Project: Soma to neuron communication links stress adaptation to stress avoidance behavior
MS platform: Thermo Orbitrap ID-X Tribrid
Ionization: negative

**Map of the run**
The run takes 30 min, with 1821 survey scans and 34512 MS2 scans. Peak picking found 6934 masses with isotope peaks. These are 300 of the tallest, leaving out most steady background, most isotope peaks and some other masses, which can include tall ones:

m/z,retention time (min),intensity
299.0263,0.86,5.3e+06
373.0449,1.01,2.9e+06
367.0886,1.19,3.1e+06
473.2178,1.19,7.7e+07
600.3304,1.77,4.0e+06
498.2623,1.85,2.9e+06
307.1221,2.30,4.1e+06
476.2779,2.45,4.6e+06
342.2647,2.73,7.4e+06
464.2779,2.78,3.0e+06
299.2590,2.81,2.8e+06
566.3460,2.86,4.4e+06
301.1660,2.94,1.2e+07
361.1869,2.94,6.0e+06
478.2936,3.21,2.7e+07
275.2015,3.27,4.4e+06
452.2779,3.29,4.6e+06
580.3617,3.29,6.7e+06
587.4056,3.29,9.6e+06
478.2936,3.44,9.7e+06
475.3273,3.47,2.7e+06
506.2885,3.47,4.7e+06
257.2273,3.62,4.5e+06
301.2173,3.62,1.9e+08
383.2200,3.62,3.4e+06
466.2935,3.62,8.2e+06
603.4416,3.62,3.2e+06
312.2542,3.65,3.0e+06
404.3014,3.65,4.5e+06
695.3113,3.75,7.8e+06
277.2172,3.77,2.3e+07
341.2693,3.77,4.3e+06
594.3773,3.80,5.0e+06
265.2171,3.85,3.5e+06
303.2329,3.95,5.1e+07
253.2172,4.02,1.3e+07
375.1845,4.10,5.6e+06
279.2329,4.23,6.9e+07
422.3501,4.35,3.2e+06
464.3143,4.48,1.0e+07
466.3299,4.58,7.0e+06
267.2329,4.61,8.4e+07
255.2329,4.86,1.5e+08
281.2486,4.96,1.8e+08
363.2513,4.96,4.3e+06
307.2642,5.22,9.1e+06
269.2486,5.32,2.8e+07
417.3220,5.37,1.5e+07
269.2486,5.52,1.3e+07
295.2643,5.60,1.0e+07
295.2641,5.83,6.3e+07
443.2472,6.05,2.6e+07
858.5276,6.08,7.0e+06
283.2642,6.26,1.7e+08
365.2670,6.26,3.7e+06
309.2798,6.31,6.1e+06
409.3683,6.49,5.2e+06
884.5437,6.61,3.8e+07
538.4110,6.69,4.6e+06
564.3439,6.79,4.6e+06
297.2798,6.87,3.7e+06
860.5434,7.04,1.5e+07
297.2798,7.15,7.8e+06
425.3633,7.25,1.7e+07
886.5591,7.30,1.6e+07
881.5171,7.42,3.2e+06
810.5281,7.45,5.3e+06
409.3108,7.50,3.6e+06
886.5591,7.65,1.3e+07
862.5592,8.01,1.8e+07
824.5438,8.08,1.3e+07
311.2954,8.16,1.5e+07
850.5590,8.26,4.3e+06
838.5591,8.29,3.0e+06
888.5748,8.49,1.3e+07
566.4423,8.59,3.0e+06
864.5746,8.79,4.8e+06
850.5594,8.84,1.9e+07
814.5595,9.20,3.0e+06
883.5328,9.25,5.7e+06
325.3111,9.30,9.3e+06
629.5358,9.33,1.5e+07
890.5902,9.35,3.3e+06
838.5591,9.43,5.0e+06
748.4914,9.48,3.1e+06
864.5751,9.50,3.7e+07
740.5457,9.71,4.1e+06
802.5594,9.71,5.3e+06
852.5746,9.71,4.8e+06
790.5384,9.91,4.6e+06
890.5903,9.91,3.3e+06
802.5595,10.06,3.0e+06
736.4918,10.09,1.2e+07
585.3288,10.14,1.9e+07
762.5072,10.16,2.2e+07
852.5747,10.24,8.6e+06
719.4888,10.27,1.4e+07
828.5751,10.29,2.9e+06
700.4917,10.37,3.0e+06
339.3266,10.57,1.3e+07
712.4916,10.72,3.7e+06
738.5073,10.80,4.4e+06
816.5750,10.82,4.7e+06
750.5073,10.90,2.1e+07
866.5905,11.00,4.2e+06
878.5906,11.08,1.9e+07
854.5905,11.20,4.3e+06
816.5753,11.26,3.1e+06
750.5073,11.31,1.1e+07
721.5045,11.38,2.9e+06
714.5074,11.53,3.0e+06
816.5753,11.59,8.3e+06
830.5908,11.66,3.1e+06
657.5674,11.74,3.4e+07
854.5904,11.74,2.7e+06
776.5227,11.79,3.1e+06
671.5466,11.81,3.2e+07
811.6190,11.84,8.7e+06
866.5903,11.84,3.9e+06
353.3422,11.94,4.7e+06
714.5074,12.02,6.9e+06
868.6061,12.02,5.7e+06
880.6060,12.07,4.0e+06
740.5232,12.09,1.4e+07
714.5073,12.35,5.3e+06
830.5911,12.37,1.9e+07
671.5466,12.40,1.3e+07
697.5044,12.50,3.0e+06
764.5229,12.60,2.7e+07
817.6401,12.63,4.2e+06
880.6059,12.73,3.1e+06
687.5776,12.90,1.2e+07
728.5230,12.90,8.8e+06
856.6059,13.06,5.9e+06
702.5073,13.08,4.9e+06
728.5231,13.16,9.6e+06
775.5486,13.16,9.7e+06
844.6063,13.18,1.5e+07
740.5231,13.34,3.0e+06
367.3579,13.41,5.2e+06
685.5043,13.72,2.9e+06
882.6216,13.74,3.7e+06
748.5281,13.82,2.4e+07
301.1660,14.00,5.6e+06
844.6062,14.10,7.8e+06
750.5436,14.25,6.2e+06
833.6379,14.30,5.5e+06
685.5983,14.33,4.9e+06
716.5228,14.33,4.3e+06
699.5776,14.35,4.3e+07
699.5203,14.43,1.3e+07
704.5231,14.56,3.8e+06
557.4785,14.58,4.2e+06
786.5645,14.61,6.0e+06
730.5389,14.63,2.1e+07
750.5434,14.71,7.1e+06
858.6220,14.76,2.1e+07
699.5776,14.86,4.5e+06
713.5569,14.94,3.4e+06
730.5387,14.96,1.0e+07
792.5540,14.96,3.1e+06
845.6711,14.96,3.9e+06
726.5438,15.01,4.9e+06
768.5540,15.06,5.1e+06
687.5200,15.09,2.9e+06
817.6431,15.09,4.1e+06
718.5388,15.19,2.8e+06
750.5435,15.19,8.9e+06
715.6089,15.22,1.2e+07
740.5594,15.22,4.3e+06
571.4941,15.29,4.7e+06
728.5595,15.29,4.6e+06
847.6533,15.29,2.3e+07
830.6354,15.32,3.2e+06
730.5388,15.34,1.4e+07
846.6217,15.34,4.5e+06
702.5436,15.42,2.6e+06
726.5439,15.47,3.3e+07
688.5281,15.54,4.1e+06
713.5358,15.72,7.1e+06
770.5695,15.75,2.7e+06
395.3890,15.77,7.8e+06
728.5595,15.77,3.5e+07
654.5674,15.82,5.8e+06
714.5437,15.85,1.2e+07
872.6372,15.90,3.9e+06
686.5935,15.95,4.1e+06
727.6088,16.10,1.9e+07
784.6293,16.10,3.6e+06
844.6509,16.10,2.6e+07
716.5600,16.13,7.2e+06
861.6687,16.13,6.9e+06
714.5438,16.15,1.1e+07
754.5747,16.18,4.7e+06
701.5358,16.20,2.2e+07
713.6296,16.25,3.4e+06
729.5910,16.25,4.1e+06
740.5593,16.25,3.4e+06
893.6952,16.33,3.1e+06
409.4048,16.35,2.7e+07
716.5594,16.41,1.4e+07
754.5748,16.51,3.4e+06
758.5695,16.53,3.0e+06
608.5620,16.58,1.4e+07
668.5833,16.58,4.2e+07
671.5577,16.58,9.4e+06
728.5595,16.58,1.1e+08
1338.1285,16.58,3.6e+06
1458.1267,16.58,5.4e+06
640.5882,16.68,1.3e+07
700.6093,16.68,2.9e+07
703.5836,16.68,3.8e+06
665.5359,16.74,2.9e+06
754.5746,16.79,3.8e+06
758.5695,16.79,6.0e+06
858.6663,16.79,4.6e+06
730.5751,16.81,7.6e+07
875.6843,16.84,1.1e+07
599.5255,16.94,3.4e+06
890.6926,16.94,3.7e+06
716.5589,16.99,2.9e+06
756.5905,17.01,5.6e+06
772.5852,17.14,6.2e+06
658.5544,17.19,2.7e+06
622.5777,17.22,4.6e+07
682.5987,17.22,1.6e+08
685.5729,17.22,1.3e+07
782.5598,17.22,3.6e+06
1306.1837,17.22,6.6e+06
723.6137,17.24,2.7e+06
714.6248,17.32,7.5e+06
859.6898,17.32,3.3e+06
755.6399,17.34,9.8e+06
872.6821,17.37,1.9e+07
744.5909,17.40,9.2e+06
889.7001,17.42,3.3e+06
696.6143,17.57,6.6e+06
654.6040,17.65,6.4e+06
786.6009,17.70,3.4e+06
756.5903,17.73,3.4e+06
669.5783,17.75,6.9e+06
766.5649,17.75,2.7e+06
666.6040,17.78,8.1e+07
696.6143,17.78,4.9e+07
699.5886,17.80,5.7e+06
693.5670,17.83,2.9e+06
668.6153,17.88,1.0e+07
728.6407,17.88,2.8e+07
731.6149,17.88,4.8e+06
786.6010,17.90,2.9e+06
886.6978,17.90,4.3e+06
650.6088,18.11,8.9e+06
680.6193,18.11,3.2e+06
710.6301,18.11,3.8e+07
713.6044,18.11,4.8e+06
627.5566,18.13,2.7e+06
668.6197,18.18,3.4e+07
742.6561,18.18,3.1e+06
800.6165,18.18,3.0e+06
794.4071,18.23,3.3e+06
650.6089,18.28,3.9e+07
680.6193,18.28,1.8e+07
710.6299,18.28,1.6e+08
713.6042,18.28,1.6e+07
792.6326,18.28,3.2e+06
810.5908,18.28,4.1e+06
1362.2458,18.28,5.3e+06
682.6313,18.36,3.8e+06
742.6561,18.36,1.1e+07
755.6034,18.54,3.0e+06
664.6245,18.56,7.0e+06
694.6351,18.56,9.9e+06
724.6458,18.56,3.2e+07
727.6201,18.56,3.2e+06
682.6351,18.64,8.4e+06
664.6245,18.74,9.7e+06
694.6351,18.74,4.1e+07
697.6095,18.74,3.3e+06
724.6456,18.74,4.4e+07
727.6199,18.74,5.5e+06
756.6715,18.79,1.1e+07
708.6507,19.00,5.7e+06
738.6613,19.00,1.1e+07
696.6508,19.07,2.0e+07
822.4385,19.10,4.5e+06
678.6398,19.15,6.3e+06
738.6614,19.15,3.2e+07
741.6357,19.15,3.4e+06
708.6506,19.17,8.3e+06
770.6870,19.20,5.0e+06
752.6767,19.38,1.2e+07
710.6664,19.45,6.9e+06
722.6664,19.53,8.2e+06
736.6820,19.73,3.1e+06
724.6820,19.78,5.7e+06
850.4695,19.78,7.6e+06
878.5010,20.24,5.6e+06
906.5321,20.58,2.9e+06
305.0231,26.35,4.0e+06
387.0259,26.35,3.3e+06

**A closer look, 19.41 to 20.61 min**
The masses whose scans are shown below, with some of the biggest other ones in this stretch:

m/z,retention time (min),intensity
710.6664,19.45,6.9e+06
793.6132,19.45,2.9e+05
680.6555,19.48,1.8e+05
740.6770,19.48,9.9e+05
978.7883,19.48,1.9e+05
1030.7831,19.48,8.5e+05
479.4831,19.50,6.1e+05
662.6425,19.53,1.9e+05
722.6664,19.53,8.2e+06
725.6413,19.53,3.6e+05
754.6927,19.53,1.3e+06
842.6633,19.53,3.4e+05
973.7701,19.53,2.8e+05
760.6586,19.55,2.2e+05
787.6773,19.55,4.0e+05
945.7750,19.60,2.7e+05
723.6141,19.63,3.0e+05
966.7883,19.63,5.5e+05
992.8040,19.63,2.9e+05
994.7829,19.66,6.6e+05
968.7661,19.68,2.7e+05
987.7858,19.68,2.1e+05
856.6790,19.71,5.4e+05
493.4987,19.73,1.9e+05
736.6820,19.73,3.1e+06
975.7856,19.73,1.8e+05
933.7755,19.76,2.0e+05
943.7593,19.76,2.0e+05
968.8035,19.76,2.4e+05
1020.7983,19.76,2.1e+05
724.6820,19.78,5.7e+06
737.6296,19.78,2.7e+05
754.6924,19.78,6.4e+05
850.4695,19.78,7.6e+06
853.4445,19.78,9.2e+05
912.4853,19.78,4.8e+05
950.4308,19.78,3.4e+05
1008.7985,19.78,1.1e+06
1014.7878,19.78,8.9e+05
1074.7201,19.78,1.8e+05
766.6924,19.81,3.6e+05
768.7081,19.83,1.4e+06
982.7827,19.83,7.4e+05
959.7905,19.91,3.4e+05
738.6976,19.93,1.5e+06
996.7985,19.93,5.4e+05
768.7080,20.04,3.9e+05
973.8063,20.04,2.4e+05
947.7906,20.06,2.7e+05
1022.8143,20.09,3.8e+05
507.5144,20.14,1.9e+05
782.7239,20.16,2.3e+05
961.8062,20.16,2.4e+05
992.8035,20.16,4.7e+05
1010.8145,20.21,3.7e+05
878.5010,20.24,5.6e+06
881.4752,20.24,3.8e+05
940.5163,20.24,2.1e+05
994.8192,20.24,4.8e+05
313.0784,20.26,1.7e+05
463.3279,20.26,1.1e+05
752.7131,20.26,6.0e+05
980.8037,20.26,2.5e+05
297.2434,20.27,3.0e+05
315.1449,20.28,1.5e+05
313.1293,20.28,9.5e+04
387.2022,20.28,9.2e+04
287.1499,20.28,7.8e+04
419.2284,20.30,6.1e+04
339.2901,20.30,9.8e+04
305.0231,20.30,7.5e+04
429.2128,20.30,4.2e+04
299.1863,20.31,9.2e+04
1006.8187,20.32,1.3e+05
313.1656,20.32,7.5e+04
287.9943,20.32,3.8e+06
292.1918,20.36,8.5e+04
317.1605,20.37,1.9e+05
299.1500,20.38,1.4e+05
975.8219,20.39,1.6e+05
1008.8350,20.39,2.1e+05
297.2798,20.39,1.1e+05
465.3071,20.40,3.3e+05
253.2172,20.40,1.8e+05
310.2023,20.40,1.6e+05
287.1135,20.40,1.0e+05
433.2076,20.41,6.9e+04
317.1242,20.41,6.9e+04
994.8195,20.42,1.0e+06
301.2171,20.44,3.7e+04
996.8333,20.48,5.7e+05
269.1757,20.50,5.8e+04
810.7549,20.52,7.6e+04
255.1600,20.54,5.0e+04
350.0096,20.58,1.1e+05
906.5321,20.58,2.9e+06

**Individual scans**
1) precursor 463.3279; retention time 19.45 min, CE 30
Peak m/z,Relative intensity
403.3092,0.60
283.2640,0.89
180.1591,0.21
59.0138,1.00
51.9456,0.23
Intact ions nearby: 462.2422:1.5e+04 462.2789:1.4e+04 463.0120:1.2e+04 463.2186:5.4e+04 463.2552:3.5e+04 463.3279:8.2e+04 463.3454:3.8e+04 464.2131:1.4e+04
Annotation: Composition C24H47O8-; not identified further. Another ion of the same compound would help confirm this.
Peak formulas, by exact mass: m/z 59.0138 C2H3O2-; m/z 283.2640 C18H35O2- (loss of C6H12O6)

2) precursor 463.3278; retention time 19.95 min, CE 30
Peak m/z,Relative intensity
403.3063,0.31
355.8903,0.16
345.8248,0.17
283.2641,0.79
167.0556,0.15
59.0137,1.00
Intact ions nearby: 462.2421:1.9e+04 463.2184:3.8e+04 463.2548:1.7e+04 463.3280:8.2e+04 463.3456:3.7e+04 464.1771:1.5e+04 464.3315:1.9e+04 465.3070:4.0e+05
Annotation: Composition C24H47O8-; not identified further. Another ion of the same compound would help confirm this.
Peak formulas, by exact mass: m/z 59.0137 C2H3O2-; m/z 167.0556 C5H11O6-; m/z 283.2641 C18H35O2- (loss of C6H12O6); m/z 403.3063 C22H43O6- (loss of C2H4O2)

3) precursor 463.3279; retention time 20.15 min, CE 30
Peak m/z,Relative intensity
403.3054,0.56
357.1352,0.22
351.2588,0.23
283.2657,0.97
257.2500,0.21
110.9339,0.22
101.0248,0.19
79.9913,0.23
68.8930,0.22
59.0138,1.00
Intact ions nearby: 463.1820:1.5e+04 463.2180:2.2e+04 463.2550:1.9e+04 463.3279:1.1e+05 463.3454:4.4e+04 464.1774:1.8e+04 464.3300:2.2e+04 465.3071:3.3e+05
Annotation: Ion formula probably C24H47O8-. Another ion of the same compound would help confirm this. The spectrum may be mixed.

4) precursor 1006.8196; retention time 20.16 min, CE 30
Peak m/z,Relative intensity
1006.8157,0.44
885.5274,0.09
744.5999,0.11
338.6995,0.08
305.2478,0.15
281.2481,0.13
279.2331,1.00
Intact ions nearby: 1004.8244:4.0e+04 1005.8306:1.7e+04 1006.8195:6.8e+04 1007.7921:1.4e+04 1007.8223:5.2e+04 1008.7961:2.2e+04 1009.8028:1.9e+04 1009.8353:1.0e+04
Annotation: Likely formula C60H114NO8P ([M-H]-, ion C60H113NO8P-). Class: Glycerophospholipids.
Peak formulas, by exact mass: m/z 279.2331 C18H31O2-; m/z 281.2481 C18H33O2-; m/z 305.2478 C20H33O2-; m/z 1006.8157 C60H113NO8P- precursor

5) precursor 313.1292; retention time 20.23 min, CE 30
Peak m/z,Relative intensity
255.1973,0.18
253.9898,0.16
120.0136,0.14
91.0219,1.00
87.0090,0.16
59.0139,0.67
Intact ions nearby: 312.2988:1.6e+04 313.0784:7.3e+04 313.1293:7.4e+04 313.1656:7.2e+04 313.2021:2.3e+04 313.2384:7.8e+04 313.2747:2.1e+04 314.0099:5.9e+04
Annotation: Ion formula probably C15H21O7-. Another ion of the same compound would help confirm this. Much of the strong signal is not assigned to this ion. The spectrum may be mixed.

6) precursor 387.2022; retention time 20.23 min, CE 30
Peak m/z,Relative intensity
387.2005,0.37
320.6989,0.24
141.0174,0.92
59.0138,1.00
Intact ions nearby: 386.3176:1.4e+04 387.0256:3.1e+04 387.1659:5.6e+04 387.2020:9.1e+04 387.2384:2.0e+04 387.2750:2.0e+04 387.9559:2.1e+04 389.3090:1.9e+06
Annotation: Ion formula probably C19H31O8-. A better scan would help confirm this. The spectrum may be mixed.

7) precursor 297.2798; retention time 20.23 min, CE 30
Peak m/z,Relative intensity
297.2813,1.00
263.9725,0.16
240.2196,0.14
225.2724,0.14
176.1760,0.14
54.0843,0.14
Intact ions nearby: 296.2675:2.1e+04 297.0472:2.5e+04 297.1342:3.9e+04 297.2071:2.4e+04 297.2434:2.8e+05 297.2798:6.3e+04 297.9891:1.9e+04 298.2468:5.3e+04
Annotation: Ion formula probably C19H37O2-. A better scan would help confirm this. The spectrum may be mixed.

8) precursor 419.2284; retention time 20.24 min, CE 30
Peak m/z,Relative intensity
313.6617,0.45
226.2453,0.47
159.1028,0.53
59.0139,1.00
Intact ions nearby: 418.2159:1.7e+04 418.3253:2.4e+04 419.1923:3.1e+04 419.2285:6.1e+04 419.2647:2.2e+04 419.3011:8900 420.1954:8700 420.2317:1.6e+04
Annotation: Ion formula probably C20H35O9-. A better scan would help confirm this. The spectrum may be mixed.
Peak formulas, by exact mass: m/z 59.0139 C2H3O2-; m/z 159.1028 C8H15O3-

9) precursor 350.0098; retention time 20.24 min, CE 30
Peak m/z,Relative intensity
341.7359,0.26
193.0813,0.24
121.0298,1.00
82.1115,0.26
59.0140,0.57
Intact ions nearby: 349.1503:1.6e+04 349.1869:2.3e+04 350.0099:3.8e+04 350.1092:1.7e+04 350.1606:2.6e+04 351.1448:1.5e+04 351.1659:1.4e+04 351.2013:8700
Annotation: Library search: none. Ranked ion formulas (unconfirmed): C16H7F3NO3S- 0.15. The spectrum may be mixed.

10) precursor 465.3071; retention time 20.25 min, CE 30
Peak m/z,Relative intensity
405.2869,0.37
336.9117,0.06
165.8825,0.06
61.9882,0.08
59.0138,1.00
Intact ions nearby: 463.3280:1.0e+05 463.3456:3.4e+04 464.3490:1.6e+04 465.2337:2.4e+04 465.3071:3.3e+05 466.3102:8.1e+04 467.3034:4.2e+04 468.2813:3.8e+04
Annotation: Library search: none. Ranked ion formulas (unconfirmed): C24H41N4O5- 0.42; C23H45O9- 0.37. Losses from the precursor: C2H4O2 to 405.2869.

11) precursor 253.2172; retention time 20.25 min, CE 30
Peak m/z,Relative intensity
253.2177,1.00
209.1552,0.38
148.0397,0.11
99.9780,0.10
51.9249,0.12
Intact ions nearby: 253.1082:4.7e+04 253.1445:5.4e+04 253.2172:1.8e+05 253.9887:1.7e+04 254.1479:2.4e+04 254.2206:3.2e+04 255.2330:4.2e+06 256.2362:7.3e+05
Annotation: Likely formula C16H30O2 ([M-H]-, ion C16H29O2-).
Peak formulas, by exact mass: m/z 209.1552 C13H21O2- (loss of C3H8); m/z 253.2177 C16H29O2- precursor

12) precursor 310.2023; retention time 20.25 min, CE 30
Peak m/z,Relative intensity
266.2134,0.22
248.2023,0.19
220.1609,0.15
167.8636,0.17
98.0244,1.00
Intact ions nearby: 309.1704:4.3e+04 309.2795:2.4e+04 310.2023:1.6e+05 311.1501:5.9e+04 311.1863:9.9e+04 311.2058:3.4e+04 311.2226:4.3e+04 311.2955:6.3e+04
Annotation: Ion formula probably C17H28NO4-.
Peak formulas, by exact mass: m/z 98.0244 C4H4NO2-; m/z 248.2023 C16H26NO- (loss of CH2O3); m/z 266.2134 C16H28NO2- (loss of CO2)

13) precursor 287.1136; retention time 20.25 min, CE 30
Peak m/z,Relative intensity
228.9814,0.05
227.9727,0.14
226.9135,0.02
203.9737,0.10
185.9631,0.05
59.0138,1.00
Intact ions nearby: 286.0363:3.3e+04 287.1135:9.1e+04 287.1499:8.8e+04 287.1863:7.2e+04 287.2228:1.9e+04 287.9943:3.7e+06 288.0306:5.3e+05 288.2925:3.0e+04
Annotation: Ion formula probably C13H19O7-. The spectrum may be mixed.
Peak formulas, by exact mass: m/z 59.0138 C2H3O2-

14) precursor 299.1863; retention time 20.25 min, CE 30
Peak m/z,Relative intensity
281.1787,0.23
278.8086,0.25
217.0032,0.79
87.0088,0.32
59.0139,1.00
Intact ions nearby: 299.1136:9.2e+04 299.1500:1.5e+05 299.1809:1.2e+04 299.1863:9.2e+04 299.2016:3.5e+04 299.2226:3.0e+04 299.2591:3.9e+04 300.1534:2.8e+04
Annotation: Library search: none. Formula: undetermined. The spectrum may be mixed.

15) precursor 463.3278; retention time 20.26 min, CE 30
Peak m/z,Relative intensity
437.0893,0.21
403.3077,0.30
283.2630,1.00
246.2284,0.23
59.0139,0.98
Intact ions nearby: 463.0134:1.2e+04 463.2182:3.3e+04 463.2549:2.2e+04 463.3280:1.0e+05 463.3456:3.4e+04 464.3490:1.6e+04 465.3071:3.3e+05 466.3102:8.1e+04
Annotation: Composition C24H47O8-; not identified further. Another ion of the same compound would help confirm this. The spectrum may be mixed.

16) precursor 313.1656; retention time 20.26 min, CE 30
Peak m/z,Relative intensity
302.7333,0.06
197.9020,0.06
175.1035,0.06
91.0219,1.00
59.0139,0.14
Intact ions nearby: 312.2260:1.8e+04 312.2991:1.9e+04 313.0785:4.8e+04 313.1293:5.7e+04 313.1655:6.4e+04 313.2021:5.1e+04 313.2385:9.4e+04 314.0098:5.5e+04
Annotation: Ion formula probably C16H25O6-. Another ion of the same compound would help confirm this. Much of the strong signal is not assigned to this ion. The spectrum may be mixed.

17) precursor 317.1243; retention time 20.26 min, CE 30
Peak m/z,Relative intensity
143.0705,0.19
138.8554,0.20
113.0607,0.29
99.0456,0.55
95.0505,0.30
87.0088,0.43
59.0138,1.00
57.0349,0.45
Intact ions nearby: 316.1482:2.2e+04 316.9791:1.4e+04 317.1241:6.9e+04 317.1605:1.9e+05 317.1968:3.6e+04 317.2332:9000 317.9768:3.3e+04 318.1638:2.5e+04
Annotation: Ion formula probably C14H21O8-. The spectrum may be mixed.
Peak formulas, by exact mass: m/z 57.0349 C3H5O-; m/z 59.0138 C2H3O2-; m/z 87.0088 C3H3O3-; m/z 95.0505 C6H7O-; m/z 99.0456 C5H7O2-; m/z 113.0607 C6H9O2-; m/z 143.0705 C7H11O3- (loss of C7H10O5)

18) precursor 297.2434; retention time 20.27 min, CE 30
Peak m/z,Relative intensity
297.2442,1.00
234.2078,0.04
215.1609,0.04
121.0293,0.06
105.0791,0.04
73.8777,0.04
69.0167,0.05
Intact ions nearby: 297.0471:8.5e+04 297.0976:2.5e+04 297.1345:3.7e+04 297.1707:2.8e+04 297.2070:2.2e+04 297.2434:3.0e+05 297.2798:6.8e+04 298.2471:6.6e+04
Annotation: Composition C18H33O3-; not identified further. A better scan would help confirm this.

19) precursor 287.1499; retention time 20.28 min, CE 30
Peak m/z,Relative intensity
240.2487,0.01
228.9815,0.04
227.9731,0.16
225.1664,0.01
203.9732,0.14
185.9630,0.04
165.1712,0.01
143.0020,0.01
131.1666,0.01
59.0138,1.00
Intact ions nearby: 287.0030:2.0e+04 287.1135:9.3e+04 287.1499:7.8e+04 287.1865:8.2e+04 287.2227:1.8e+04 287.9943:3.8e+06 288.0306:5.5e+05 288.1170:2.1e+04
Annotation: Ion formula probably C14H23O6-. The spectrum may be mixed.
Peak formulas, by exact mass: m/z 59.0138 C2H3O2-

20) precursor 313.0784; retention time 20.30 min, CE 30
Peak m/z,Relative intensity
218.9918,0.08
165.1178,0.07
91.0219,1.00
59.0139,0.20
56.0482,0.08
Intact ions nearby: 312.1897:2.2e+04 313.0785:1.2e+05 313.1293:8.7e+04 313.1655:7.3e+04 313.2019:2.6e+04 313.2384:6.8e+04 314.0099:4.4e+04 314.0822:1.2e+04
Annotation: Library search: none. Ranked ion formulas (unconfirmed): C11H21O6S2- 0.30. The spectrum may be mixed.

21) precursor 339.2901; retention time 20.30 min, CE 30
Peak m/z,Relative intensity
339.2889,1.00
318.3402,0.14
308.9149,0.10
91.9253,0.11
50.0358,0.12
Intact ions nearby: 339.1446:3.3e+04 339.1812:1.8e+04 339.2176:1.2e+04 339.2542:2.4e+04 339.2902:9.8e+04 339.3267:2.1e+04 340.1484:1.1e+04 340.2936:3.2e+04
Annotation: Ion formula probably C21H39O3-. The spectrum may be mixed.

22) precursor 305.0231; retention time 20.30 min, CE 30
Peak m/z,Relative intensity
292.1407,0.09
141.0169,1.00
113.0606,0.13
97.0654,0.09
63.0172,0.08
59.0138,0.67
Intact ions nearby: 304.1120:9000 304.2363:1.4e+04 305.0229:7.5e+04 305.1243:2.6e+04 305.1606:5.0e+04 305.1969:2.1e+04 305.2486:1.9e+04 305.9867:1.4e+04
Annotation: Probably not a sample metabolite as such: salt cluster ion, C8H12O8Na3-. The spectrum may be mixed.

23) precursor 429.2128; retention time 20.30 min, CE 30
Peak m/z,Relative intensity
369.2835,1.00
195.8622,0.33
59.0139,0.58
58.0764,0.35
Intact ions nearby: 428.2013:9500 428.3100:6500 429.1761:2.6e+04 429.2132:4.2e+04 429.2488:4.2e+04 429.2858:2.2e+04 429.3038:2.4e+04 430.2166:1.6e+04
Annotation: Ion formula probably C21H33O9-. Another ion of the same compound would help confirm this. Much of the strong signal is not assigned to this ion. The spectrum may be mixed.

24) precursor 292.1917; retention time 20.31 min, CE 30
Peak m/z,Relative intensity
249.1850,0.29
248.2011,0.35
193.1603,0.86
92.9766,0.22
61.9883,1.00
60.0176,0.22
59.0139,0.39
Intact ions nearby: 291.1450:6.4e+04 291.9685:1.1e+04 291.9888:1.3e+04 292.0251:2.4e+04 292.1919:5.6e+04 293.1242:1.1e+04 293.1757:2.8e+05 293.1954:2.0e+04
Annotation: Ion formula probably C17H26NO3-. A better scan would help confirm this.
Peak formulas, by exact mass: m/z 59.0139 C2H3O2-; m/z 193.1603 C13H21O- (loss of C4H5NO2); m/z 248.2011 C16H26NO- (loss of CO2)

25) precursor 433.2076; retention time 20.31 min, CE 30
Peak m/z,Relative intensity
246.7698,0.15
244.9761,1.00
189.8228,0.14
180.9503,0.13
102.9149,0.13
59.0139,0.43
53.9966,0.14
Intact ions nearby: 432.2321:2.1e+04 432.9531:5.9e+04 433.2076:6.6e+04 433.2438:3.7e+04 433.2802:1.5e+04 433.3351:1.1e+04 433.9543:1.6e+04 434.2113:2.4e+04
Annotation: Composition C20H33O10-; not identified further. A better scan would help confirm this. Much of the strong signal is not assigned to this ion. The spectrum may be mixed.

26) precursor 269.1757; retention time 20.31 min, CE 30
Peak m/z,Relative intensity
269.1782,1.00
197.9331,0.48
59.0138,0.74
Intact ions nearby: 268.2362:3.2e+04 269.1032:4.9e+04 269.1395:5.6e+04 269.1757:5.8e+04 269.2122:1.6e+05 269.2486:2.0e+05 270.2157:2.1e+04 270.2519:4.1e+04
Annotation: Composition C15H25O4-; not identified further. A better scan would help confirm this. The spectrum may be mixed.
Peak formulas, by exact mass: m/z 59.0138 C2H3O2-; m/z 269.1782 C15H25O4- precursor

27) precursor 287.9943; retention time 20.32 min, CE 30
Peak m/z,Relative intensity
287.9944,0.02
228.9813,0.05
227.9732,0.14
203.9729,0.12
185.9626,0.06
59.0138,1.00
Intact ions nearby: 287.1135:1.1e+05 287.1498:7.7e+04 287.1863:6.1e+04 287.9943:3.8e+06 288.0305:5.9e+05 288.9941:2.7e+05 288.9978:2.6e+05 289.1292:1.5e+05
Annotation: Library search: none. Ranked ion formulas (unconfirmed): C8H8N3O5P2- 0.67; C6H11NO8PS- 0.25. Top candidate: [M-H]- of C8H9N3O5P2. Under C8H8N3O5P2-: fragments: 227.9732 C6H4N3O3P2-, 203.9729 C4H4N3O3P2-, 59.0138 C2H3O2-. Losses from the precursor: C2H4O2 to 227.9732.

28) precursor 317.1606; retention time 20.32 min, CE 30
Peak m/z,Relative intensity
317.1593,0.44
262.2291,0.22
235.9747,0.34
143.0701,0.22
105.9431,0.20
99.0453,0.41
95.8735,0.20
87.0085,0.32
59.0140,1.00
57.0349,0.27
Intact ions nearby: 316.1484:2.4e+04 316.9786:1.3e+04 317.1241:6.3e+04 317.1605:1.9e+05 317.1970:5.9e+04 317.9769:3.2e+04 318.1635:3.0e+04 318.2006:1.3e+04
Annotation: Ion formula probably C15H25O7-.
Peak formulas, by exact mass: m/z 57.0349 C3H5O-; m/z 59.0140 C2H3O2-; m/z 87.0085 C3H3O3-; m/z 99.0453 C5H7O2-; m/z 317.1593 C15H25O7- precursor

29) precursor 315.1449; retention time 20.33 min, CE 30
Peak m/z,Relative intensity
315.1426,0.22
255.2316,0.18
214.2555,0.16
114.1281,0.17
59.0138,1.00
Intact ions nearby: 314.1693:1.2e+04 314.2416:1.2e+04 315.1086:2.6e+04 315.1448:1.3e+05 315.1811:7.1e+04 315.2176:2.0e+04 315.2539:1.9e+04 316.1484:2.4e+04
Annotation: Composition C15H23O7-; not identified further. A better scan would help confirm this. The spectrum may be mixed.
Peak formulas, by exact mass: m/z 59.0138 C2H3O2-; m/z 315.1426 C15H23O7- precursor

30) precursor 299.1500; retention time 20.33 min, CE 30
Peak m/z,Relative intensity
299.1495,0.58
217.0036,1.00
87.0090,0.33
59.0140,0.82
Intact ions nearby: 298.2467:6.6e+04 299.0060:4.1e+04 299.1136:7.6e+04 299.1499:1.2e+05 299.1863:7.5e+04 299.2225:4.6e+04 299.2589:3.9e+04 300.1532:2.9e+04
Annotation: Ion formula probably C15H23O6-. A better scan would help confirm this. The spectrum may be mixed.
Peak formulas, by exact mass: m/z 59.0140 C2H3O2-; m/z 87.0090 C3H3O3-; m/z 299.1495 C15H23O6- precursor

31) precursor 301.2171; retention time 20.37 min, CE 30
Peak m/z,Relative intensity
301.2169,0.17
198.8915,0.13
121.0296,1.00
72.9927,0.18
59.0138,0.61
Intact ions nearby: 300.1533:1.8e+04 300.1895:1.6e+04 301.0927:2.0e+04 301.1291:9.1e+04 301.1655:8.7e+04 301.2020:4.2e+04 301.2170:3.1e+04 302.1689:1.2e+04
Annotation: Likely formula C20H30O2 ([M-H]-, ion C20H29O2-).
Peak formulas, by exact mass: m/z 59.0138 C2H3O2-; m/z 121.0296 C7H5O2- (loss of C13H24); m/z 301.2169 C20H29O2- precursor

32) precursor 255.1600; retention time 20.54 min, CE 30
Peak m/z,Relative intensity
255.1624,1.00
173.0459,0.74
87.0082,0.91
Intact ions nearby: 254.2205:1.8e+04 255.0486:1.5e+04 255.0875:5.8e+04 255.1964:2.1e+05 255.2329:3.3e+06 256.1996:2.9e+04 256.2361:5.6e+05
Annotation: Ion formula probably C14H23O4-. Another ion of the same compound would help confirm this. The spectrum may be mixed.
Peak formulas, by exact mass: m/z 87.0082 C3H3O3- (loss of C11H20O); m/z 255.1624 C14H23O4- precursor

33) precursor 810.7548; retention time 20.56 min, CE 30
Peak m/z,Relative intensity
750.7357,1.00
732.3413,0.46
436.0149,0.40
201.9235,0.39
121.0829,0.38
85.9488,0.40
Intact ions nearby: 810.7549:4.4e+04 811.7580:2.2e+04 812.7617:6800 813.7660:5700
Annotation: Likely the lipid Cer 48:0;O3 (C48H97NO4, [M+CH3COO]-). Much of the strong signal is not assigned to this ion.

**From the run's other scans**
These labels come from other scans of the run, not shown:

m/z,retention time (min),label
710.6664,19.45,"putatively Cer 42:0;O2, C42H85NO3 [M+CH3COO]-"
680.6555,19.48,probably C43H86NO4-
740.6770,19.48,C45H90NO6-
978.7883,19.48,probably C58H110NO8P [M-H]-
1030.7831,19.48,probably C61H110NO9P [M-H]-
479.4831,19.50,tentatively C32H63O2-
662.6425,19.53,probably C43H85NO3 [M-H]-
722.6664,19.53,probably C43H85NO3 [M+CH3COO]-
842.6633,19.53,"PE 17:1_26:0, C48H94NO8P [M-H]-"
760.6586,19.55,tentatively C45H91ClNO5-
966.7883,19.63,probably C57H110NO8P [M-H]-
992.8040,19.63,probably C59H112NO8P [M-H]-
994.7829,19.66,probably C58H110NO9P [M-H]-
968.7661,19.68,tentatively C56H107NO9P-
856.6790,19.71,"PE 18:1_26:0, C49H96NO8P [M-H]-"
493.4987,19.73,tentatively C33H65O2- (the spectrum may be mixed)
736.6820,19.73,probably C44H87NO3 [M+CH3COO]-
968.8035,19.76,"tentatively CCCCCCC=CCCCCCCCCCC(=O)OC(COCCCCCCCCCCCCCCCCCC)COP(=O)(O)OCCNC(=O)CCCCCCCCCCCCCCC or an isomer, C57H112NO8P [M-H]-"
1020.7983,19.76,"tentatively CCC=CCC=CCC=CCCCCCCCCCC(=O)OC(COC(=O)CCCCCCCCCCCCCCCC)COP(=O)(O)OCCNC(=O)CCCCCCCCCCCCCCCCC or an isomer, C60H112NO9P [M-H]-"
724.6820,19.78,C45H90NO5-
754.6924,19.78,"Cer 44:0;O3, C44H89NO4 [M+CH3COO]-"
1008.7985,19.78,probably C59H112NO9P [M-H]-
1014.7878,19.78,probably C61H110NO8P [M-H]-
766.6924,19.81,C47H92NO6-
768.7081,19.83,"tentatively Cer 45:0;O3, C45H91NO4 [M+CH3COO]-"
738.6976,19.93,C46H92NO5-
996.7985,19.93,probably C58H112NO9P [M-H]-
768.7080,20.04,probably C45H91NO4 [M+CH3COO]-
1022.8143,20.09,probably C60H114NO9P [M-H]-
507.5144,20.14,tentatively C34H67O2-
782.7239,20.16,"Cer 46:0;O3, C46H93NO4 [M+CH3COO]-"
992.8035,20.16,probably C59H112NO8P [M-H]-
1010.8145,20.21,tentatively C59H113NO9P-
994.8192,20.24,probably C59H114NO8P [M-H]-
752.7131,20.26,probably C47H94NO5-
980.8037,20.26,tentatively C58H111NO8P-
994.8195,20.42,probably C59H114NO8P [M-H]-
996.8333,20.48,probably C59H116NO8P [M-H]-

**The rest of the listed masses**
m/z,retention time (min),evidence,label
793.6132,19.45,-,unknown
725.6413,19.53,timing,probably [M+NO3]- of the molecule that gives 722.6664 (C43H85NO3)
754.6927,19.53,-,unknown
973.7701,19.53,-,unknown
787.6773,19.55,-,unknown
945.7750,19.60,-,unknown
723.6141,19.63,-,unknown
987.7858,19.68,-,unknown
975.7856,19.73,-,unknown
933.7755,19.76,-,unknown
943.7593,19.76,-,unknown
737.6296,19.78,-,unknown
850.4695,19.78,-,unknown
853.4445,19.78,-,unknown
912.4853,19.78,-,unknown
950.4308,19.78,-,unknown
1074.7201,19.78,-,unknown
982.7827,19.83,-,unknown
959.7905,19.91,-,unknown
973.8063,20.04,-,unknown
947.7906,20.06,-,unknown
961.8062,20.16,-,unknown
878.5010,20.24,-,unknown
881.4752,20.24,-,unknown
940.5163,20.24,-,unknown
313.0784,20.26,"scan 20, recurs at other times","unknown (perhaps background, or a peak's tail)"
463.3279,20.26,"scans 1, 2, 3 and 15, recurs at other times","probably C24H47O8- (perhaps background, or a peak's tail)"
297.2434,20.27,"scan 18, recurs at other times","probably C18H33O3- (perhaps background, or a peak's tail)"
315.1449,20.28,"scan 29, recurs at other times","probably C15H23O7- (the spectrum may be mixed) (perhaps background, or a peak's tail)"
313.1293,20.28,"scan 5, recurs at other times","tentatively C15H21O7- (the spectrum may be mixed) (perhaps background, or a peak's tail)"
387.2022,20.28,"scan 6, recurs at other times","tentatively C19H31O8- (the spectrum may be mixed) (perhaps background, or a peak's tail)"
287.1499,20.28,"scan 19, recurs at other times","tentatively C14H23O6- (the spectrum may be mixed) (perhaps background, or a peak's tail)"
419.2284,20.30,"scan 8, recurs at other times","tentatively C20H35O9- (the spectrum may be mixed) (perhaps background, or a peak's tail)"
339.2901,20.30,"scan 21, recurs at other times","tentatively C21H39O3- (the spectrum may be mixed) (perhaps background, or a peak's tail)"
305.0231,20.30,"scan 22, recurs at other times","probably a salt cluster ion (perhaps background, or a peak's tail)"
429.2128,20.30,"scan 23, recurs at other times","tentatively C21H33O9- (the spectrum may be mixed) (perhaps background, or a peak's tail)"
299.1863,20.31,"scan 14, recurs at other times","unknown (perhaps background, or a peak's tail)"
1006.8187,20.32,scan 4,probably C60H114NO8P [M-H]-
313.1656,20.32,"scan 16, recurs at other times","tentatively C16H25O6- (the spectrum may be mixed) (perhaps background, or a peak's tail)"
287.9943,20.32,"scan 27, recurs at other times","unknown (perhaps background, or a peak's tail)"
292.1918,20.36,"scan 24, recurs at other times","tentatively C17H26NO3- (perhaps background, or a peak's tail)"
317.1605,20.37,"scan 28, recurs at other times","tentatively C15H25O7- (perhaps background, or a peak's tail)"
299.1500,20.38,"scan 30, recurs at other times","tentatively C15H23O6- (the spectrum may be mixed) (perhaps background, or a peak's tail)"
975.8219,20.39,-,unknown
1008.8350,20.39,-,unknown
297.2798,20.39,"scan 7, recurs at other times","tentatively C19H37O2- (the spectrum may be mixed) (perhaps background, or a peak's tail)"
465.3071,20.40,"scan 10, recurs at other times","unknown (perhaps background, or a peak's tail)"
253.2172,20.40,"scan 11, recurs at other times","probably C16H30O2 [M-H]- (perhaps background, or a peak's tail)"
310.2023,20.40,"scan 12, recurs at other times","tentatively C17H28NO4- (perhaps background, or a peak's tail)"
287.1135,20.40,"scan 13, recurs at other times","tentatively C13H19O7- (the spectrum may be mixed) (perhaps background, or a peak's tail)"
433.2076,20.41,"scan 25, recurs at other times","probably C20H33O10- (the spectrum may be mixed) (perhaps background, or a peak's tail)"
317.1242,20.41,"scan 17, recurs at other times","tentatively C14H21O8- (the spectrum may be mixed) (perhaps background, or a peak's tail)"
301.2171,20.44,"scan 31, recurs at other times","probably C20H30O2 [M-H]- (perhaps background, or a peak's tail)"
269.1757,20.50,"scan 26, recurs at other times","probably C15H25O4- (the spectrum may be mixed) (perhaps background, or a peak's tail)"
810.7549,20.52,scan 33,"likely Cer 48:0;O3, C48H97NO4 [M+CH3COO]- (the spectrum may be mixed)"
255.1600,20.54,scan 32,tentatively C14H23O4- (the spectrum may be mixed)
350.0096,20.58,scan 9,unknown
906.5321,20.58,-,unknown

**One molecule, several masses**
- At 19.53 min, 2 masses probably come from one molecule, C43H85NO3: 722.6664 [M+CH3COO]- and 725.6413 [M+NO3]-.